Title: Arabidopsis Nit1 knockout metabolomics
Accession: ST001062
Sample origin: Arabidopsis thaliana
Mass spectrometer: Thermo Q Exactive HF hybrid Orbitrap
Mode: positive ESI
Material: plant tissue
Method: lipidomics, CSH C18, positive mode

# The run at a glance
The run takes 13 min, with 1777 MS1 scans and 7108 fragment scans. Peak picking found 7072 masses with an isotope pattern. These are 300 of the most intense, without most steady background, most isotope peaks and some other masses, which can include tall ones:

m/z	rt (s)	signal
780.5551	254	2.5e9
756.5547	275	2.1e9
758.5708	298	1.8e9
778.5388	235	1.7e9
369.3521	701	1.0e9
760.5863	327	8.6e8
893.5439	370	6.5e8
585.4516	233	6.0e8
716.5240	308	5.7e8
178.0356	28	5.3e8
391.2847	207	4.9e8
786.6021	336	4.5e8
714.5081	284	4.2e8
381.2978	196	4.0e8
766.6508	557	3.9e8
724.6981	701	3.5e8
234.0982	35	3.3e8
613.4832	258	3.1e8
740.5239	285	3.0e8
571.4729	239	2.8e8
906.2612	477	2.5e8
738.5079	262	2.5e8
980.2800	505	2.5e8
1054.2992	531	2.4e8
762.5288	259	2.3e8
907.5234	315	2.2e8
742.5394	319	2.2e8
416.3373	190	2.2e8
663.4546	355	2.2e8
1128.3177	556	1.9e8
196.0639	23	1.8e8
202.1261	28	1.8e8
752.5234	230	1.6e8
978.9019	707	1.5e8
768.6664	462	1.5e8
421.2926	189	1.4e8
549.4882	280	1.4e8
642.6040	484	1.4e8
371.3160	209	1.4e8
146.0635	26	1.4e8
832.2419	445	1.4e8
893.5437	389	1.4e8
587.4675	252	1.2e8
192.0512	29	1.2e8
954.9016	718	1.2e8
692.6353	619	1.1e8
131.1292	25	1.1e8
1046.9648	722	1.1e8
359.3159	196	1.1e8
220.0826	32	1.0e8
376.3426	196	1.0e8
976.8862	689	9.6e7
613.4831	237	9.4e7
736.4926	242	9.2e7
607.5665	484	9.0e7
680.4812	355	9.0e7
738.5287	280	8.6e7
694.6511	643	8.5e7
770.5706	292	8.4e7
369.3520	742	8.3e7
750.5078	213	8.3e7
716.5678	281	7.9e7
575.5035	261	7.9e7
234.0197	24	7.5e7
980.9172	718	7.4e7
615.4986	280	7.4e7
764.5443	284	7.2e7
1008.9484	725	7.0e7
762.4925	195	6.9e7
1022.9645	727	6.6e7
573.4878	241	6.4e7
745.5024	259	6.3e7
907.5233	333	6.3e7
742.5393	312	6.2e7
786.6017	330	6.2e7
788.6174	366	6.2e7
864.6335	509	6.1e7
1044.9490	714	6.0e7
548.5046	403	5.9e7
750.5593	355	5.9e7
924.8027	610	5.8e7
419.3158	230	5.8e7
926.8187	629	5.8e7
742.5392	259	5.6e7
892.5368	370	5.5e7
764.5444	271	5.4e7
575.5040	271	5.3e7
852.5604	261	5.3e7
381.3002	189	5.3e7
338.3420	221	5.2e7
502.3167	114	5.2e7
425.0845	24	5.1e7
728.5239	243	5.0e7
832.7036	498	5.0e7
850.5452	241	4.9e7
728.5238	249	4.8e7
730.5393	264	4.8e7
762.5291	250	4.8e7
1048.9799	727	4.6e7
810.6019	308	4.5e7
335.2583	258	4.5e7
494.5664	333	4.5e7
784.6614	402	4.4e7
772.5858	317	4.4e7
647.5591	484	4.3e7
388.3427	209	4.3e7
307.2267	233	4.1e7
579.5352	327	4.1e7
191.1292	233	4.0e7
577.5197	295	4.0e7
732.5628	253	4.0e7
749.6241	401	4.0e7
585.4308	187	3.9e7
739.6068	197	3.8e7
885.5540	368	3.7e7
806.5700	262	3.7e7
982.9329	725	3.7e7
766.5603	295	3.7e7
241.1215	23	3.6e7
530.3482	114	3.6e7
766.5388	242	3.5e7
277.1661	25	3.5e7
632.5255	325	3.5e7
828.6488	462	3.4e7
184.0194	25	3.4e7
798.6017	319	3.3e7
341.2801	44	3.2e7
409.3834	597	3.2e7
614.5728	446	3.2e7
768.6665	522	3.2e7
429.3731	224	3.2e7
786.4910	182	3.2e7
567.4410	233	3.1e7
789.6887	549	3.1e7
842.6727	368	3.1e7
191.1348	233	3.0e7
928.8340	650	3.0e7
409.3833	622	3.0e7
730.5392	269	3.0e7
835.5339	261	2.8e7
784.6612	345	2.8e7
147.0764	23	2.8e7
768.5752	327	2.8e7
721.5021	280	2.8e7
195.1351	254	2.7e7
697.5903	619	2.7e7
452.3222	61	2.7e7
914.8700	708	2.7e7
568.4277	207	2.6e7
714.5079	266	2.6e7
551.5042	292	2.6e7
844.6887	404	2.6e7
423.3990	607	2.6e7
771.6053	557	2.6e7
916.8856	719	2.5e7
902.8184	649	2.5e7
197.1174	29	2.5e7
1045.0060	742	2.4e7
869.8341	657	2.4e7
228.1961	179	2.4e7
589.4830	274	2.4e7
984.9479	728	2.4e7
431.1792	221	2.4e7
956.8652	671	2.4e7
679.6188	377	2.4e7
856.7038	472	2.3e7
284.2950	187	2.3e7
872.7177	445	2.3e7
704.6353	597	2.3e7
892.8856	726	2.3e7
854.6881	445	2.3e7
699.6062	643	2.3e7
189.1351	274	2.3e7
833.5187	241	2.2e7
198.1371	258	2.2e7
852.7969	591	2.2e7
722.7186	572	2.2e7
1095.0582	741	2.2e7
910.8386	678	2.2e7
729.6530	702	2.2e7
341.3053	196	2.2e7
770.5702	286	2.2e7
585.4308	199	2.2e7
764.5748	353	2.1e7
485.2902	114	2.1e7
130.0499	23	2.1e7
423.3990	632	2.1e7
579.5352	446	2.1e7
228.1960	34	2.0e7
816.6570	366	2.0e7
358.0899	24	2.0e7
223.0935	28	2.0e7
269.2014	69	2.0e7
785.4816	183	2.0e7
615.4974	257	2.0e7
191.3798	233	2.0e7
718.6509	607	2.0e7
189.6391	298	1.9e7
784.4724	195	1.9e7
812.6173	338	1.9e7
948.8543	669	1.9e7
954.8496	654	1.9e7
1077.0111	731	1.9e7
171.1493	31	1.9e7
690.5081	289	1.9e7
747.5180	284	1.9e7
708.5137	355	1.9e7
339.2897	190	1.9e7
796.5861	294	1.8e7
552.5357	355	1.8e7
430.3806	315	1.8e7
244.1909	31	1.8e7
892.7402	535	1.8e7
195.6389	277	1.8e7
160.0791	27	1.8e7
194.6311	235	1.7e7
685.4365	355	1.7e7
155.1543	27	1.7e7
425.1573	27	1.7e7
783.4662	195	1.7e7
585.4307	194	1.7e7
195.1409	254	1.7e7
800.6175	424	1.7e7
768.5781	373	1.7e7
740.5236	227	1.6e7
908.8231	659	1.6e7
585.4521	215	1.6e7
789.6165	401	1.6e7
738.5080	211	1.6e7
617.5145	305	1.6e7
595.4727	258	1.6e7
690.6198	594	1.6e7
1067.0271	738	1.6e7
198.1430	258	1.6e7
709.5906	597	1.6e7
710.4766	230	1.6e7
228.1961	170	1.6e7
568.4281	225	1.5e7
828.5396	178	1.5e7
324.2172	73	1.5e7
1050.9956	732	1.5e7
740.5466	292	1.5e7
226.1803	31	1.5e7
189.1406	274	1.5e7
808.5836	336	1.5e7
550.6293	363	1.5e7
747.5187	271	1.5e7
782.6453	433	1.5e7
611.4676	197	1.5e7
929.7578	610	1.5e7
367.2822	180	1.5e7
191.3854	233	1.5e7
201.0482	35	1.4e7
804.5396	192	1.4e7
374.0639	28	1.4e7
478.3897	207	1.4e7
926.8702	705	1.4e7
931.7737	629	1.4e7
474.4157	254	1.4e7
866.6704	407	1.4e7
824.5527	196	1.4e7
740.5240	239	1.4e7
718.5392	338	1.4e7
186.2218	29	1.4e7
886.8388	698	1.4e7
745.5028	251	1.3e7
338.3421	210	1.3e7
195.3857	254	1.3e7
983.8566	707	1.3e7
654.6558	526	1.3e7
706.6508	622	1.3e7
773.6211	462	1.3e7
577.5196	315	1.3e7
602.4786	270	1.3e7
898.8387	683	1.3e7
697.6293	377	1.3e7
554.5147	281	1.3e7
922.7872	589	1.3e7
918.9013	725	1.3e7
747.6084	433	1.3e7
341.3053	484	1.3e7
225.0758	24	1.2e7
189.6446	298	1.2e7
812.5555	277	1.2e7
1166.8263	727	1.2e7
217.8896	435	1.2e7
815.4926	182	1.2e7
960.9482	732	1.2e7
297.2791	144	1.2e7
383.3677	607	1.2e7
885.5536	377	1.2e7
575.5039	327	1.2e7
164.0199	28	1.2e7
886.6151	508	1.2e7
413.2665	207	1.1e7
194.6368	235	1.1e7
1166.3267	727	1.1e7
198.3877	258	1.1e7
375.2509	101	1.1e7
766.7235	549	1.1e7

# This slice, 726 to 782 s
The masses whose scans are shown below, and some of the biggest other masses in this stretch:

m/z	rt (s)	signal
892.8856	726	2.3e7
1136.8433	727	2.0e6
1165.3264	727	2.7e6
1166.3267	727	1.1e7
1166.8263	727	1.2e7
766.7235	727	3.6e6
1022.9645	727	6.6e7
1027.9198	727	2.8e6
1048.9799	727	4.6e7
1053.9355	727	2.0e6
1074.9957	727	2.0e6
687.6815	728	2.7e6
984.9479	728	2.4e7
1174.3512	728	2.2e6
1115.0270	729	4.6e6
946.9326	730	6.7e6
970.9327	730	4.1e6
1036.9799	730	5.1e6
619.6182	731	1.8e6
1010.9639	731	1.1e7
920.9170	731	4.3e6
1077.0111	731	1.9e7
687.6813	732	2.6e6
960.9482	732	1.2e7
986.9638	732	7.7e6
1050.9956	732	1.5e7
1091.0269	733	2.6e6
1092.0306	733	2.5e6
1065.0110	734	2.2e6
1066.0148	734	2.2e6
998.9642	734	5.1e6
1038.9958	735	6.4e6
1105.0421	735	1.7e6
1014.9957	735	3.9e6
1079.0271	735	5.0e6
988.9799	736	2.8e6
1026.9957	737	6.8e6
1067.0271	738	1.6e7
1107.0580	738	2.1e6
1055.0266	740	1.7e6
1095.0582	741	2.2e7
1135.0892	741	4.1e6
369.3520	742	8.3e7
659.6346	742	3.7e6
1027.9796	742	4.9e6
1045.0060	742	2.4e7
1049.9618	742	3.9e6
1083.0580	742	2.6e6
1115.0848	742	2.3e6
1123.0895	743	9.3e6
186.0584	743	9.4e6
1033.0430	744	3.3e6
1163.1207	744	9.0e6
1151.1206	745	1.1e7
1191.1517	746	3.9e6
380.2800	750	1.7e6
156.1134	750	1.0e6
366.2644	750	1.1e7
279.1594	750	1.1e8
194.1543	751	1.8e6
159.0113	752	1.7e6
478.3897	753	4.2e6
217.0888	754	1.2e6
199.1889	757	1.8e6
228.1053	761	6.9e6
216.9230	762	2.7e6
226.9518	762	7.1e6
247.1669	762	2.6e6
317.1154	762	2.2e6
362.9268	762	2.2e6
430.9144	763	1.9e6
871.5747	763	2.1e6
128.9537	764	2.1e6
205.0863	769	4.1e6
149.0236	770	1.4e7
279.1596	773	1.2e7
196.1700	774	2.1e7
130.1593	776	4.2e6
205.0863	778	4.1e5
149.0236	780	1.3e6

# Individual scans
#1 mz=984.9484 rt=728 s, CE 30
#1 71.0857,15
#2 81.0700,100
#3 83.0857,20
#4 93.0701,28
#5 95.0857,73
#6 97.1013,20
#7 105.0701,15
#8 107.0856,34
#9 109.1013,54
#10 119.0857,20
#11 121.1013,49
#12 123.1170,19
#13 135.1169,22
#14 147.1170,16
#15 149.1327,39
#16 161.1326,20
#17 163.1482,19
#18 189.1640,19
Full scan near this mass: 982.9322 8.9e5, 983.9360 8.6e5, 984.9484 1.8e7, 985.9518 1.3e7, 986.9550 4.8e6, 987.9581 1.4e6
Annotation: Low-mass fragments fit 149.1327 C11H17+, 109.1013 C8H13+, 107.0856 C8H11+, 95.0857 C7H11+, 81.0700 C6H9+.

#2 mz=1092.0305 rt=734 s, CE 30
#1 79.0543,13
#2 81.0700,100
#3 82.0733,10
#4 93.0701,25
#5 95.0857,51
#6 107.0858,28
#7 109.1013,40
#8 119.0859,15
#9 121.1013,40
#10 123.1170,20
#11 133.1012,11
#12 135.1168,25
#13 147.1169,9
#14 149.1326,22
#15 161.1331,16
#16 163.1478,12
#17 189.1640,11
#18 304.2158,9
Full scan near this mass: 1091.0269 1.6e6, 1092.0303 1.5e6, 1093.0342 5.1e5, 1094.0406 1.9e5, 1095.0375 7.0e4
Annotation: Low-mass fragments fit 109.1013 C8H13+, 107.0858 C8H11+, 95.0857 C7H11+, 93.0701 C7H9+, 81.0700 C6H9+.

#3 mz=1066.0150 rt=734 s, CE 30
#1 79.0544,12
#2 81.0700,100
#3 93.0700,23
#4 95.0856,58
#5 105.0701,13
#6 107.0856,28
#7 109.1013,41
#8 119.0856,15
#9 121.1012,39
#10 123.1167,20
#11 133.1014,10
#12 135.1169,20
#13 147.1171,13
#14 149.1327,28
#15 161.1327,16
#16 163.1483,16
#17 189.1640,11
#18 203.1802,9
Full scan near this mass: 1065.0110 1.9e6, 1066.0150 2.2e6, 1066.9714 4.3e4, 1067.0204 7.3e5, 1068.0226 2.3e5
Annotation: Low-mass fragments fit 149.1327 C11H17+, 109.1013 C8H13+, 107.0856 C8H11+, 95.0856 C7H11+, 81.0700 C6H9+.

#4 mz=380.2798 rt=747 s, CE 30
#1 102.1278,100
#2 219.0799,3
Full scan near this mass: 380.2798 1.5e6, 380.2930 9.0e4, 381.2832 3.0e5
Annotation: Best ion formula, uncertain: C22H38NO4+.

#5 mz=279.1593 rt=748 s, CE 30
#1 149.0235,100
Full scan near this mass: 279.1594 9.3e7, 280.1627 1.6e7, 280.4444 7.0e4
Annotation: Tentatively Dibutyl phthalate, CCCCOC(=O)c1ccccc1C(=O)OCCCC or a related isomer (C16H22O4, [M+H]+). Likely class: Benzene and substituted derivatives.
Chance of each structure for C16H22O4 [M+H]+:
  0.44 Dibutyl phthalate, CCCCOC(=O)c1ccccc1C(=O)OCCCC
  0.05 Octyl hydrogen phthalate, CCCCCCCCOC(=O)c1ccccc1C(=O)O
  0.05 Diisobutyl phthalate, CC(C)COC(=O)c1ccccc1C(=O)OCC(C)C
  0.46 something else

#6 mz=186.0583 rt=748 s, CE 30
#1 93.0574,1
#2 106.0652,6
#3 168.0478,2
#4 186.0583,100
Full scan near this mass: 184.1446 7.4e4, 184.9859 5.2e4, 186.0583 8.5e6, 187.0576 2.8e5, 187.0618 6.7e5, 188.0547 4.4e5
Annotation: Neutral losses: H2O to 168.0478. Best ion formula, uncertain: C8H12NO2S+. The call may need more than this one scan.

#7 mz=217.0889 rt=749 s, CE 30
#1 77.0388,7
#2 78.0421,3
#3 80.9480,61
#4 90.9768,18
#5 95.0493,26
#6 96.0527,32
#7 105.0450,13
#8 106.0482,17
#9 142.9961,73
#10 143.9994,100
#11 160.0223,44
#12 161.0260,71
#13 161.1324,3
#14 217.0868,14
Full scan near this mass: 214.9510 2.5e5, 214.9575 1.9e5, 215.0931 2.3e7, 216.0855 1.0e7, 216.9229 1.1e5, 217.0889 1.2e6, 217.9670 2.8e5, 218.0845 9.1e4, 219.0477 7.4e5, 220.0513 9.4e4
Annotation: Neutral losses: C4H8 to 161.0260. Low-mass fragments fit 95.0493 C6H7O+.

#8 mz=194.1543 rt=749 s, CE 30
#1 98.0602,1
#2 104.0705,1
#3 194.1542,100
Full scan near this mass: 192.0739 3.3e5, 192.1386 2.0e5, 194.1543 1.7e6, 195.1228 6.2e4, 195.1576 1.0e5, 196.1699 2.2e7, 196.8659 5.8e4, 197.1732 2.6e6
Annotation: Best ion formula, uncertain: C12H20NO+.

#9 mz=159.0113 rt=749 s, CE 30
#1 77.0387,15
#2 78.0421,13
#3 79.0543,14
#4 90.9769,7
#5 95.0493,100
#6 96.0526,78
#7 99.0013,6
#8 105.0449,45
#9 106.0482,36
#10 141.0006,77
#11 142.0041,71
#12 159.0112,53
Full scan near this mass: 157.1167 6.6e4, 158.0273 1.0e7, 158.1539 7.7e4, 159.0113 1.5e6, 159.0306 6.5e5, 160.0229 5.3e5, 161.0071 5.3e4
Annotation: Neutral losses: H2O to 141.0006, SO3 to 79.0543. Peaks explained: 141.0006 C6H5O2S+, 95.0493 C6H7O+. [M+H]+ of C6H6O3S: Benzenesulfonic acid, O=S(=O)(O)c1ccccc1.

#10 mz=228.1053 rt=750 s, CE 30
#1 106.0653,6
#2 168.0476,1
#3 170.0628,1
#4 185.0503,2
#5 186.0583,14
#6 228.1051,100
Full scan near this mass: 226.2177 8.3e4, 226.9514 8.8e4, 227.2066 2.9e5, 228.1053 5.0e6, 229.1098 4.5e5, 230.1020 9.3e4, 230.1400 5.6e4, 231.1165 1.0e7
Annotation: Neutral losses: C3H6 to 186.0583. Tentative formulas, best first: C11H18NO2S+ 0.84. If right, neutral C11H17NO2S, [M+H]+. Assuming C11H18NO2S+: assigned product ions: 186.0583 C8H12NO2S+, 106.0653 C7H8N+.

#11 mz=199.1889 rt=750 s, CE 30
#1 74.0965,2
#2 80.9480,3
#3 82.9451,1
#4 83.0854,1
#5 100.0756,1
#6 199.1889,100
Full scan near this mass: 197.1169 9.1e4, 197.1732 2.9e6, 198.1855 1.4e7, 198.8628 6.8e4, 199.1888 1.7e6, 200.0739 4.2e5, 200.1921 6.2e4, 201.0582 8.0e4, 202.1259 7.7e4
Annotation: Low-mass fragments fit 74.0965 C4H12N+.

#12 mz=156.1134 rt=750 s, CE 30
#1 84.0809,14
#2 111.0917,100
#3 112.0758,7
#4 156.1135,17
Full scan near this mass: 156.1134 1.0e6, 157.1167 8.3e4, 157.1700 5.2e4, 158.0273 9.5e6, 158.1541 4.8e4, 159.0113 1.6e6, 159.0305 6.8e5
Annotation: Neutral losses: CH3NO to 111.0917. Fragment formulas: 111.0917 C6H11N2+, 84.0809 C5H10N+. C7H14N3O+; most likely C7H13N3O as [M+H]+. No structure assigned.

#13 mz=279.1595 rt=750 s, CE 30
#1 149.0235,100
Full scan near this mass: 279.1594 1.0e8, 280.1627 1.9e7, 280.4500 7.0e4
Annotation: Tentatively Dibutyl phthalate, CCCCOC(=O)c1ccccc1C(=O)OCCCC or a related isomer (C16H22O4, [M+H]+).
Chance of each structure for C16H22O4 [M+H]+:
  0.44 Dibutyl phthalate, CCCCOC(=O)c1ccccc1C(=O)OCCCC
  0.06 Diisobutyl phthalate, CC(C)COC(=O)c1ccccc1C(=O)OCC(C)C
  0.05 Octyl hydrogen phthalate, CCCCCCCCOC(=O)c1ccccc1C(=O)O
  0.45 something else

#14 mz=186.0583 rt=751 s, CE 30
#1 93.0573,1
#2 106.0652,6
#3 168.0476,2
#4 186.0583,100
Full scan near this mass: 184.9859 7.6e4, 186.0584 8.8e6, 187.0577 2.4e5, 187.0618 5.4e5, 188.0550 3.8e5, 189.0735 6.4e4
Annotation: Neutral losses: H2O to 168.0476. Best ion formula, uncertain: C8H12NO2S+. The call may need more than this one scan.

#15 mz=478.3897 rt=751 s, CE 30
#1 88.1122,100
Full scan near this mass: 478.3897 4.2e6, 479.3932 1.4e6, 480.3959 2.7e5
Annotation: Best ion formula, uncertain: C29H52NO4+. This scan alone may not settle the call.

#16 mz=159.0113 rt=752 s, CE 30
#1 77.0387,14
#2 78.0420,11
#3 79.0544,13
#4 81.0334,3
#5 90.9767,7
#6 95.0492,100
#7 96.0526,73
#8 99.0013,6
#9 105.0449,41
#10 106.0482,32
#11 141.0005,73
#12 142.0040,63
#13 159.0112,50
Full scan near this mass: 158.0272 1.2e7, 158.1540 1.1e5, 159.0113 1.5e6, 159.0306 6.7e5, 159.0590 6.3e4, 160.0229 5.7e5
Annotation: Neutral losses: H2O to 141.0005, SO3 to 79.0544. Peaks explained: 141.0005 C6H5O2S+, 95.0492 C6H7O+. [M+H]+ of C6H6O3S: Benzenesulfonic acid, O=S(=O)(O)c1ccccc1.

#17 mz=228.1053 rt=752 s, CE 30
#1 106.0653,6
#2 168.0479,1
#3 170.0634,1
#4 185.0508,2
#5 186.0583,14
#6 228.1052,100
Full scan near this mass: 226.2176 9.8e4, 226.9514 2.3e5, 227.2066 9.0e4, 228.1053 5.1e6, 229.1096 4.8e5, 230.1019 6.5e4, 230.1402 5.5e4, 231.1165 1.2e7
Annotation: Neutral losses: C3H6 to 186.0583. Tentative formulas, best first: C11H18NO2S+ 0.82. If right, neutral C11H17NO2S, [M+H]+. Assuming C11H18NO2S+: assigned product ions: 186.0583 C8H12NO2S+, 168.0479 C8H10NOS+, 106.0653 C7H8N+.

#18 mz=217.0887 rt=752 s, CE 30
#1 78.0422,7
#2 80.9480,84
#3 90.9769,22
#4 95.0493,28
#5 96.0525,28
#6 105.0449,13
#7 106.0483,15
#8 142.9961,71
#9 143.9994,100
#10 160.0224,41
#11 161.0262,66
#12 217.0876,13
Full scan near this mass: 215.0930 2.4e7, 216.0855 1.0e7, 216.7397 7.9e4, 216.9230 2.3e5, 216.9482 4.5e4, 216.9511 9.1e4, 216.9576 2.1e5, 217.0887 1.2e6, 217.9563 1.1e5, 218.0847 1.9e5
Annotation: Neutral losses: C4H8 to 161.0262. Low-mass fragments fit 95.0493 C6H7O+.

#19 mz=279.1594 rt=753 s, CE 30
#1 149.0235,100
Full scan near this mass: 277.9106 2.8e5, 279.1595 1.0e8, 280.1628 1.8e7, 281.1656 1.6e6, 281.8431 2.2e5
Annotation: Tentatively Dibutyl phthalate, CCCCOC(=O)c1ccccc1C(=O)OCCCC or a related isomer (C16H22O4, [M+H]+). Likely class: Benzene and substituted derivatives.
Chance of each structure for C16H22O4 [M+H]+:
  0.44 Dibutyl phthalate, CCCCOC(=O)c1ccccc1C(=O)OCCCC
  0.06 Diisobutyl phthalate, CC(C)COC(=O)c1ccccc1C(=O)OCC(C)C
  0.05 Octyl hydrogen phthalate, CCCCCCCCOC(=O)c1ccccc1C(=O)O
  0.45 something else

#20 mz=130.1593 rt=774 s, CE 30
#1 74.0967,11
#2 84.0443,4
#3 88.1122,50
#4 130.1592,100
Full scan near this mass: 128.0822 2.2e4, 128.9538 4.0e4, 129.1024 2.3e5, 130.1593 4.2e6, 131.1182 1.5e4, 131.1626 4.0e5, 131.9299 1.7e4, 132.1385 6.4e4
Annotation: Assigned ions: 88.1122 C5H14N+, 74.0967 C4H12N+. The ion is C8H20N+. Likely class: Organonitrogen compounds.

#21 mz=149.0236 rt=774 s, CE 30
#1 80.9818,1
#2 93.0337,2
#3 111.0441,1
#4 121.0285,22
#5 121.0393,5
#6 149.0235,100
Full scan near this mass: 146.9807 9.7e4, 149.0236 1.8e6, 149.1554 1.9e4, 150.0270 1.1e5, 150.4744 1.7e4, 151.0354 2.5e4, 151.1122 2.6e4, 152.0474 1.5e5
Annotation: Fragments: 121.0285 C7H5O2+, 93.0337 C6H5O+. The ion is C8H5O3+.

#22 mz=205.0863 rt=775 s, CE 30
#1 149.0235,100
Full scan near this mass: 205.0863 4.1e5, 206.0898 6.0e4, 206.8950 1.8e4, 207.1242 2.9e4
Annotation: The ion is C12H13O3+. May be an in-source fragment.

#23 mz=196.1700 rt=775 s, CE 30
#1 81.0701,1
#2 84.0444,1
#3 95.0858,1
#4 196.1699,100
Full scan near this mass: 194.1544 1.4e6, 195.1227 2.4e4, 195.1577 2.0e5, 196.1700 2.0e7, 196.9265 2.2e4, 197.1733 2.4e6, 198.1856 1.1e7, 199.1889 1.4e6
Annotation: Assigned ions: 95.0858 C7H11+, 84.0444 C4H6NO+, 81.0701 C6H9+. The ion is C12H22NO+.

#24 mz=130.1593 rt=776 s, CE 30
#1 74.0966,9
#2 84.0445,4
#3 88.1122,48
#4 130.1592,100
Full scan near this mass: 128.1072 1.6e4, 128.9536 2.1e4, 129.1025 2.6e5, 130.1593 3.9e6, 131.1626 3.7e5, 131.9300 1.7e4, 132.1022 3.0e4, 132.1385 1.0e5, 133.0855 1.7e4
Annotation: Assigned product ions: 88.1122 C5H14N+, 74.0966 C4H12N+. The ion is C8H20N+. Likely class: Organonitrogen compounds.

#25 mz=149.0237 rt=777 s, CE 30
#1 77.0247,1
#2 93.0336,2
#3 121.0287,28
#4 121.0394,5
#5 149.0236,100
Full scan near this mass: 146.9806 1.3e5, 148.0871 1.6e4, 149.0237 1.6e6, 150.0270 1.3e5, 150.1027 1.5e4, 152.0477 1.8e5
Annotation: Fragment formulas: 121.0287 C7H5O2+, 93.0336 C6H5O+. The ion is C8H5O3+.

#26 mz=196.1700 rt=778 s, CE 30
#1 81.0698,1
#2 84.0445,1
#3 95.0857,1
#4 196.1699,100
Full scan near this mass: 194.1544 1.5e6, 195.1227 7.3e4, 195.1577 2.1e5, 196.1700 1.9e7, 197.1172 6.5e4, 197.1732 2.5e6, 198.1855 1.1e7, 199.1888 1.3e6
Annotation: Fragments: 84.0445 C4H6NO+, 81.0698 C6H9+. The ion is C12H22NO+.

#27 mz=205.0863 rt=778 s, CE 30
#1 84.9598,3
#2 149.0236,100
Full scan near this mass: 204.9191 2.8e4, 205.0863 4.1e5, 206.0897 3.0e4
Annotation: The ion is C12H13O3+. May be an in-source fragment.

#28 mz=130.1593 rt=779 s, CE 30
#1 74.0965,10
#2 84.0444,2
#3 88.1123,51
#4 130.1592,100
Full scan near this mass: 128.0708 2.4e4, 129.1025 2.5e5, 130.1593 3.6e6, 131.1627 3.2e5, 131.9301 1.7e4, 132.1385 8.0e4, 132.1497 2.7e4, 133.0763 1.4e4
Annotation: Assigned ions: 88.1123 C5H14N+, 74.0965 C4H12N+. The ion is C8H20N+. Likely class: Organonitrogen compounds.

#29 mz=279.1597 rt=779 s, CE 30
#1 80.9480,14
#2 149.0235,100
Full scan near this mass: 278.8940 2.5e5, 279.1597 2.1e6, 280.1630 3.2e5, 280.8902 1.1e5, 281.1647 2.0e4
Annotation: C16H23O4+; most likely C16H22O4 as [M+H]+. No structure assigned. Likely class: Benzene and substituted derivatives.

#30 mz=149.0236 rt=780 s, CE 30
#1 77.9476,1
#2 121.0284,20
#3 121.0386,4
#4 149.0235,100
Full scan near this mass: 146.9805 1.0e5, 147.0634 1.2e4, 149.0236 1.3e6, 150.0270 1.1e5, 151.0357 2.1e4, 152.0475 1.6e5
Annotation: The ion is C8H5O3+.

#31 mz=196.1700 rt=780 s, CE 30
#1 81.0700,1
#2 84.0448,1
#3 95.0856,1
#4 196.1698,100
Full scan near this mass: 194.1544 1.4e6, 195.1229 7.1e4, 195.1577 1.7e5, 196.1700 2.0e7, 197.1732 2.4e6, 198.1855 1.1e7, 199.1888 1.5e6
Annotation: Fragments: 95.0856 C7H11+, 84.0448 C4H6NO+, 81.0700 C6H9+. The ion is C12H22NO+.

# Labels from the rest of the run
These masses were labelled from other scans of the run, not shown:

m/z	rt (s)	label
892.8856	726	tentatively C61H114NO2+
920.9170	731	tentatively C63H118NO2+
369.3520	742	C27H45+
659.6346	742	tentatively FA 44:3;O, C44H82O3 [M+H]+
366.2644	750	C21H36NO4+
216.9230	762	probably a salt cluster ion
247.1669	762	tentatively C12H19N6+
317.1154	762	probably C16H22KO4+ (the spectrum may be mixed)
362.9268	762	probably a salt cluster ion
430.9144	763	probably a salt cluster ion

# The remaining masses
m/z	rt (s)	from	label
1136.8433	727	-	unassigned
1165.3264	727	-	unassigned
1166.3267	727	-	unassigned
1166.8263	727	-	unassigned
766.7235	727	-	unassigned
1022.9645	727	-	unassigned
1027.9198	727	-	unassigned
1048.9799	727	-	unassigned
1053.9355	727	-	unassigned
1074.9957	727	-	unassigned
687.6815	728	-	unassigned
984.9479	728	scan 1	unassigned
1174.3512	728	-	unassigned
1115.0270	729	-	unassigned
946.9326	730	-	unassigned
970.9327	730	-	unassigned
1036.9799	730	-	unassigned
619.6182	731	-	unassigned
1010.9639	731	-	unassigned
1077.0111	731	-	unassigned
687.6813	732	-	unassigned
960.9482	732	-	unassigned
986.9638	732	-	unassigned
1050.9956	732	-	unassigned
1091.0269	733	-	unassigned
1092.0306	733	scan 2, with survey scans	probably an isotope peak of 1091.0269
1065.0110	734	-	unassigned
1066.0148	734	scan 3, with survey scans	probably an isotope peak of 1065.0110
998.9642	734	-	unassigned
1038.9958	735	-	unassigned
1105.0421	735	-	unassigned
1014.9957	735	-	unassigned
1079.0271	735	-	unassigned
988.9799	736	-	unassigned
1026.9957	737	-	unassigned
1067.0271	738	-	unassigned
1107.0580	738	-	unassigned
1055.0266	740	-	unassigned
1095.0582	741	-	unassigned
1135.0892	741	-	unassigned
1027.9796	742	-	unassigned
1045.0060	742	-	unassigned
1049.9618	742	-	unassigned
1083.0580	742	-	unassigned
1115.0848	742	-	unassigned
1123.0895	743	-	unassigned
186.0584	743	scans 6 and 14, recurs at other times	tentatively C8H12NO2S+ (perhaps background, or a peak's tail)
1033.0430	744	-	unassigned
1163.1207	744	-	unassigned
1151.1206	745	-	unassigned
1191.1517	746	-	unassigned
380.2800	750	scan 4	tentatively C22H38NO4+
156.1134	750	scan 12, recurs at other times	probably C7H13N3O [M+H]+ (perhaps background, or a peak's tail)
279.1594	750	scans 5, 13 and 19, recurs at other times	tentatively Dibutyl phthalate or an isomer, C16H22O4 [M+H]+, usually a lab contaminant (perhaps background, or a peak's tail)
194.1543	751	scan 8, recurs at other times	tentatively C12H20NO+ (perhaps background, or a peak's tail)
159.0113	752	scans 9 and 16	likely Benzenesulfonic acid, C6H6O3S [M+H]+, usually a lab contaminant
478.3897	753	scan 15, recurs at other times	tentatively C29H52NO4+ (perhaps background, or a peak's tail)
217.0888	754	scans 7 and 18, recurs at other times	unassigned (perhaps background, or a peak's tail)
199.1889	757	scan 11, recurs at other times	unassigned (perhaps background, or a peak's tail)
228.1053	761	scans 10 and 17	unassigned
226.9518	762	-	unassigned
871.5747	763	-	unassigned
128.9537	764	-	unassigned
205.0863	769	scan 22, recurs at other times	C12H13O3+ (perhaps background, or a peak's tail)
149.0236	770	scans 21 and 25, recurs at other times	C8H5O3+ (perhaps background, or a peak's tail)
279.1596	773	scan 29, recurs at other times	probably C16H22O4 [M+H]+ (perhaps background, or a peak's tail)
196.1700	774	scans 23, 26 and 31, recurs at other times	C12H22NO+ (perhaps background, or a peak's tail)
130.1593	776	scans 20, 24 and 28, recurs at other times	C8H20N+ (perhaps background, or a peak's tail)
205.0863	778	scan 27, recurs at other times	C12H13O3+ (perhaps background, or a peak's tail)
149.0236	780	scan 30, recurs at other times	C8H5O3+ (perhaps background, or a peak's tail)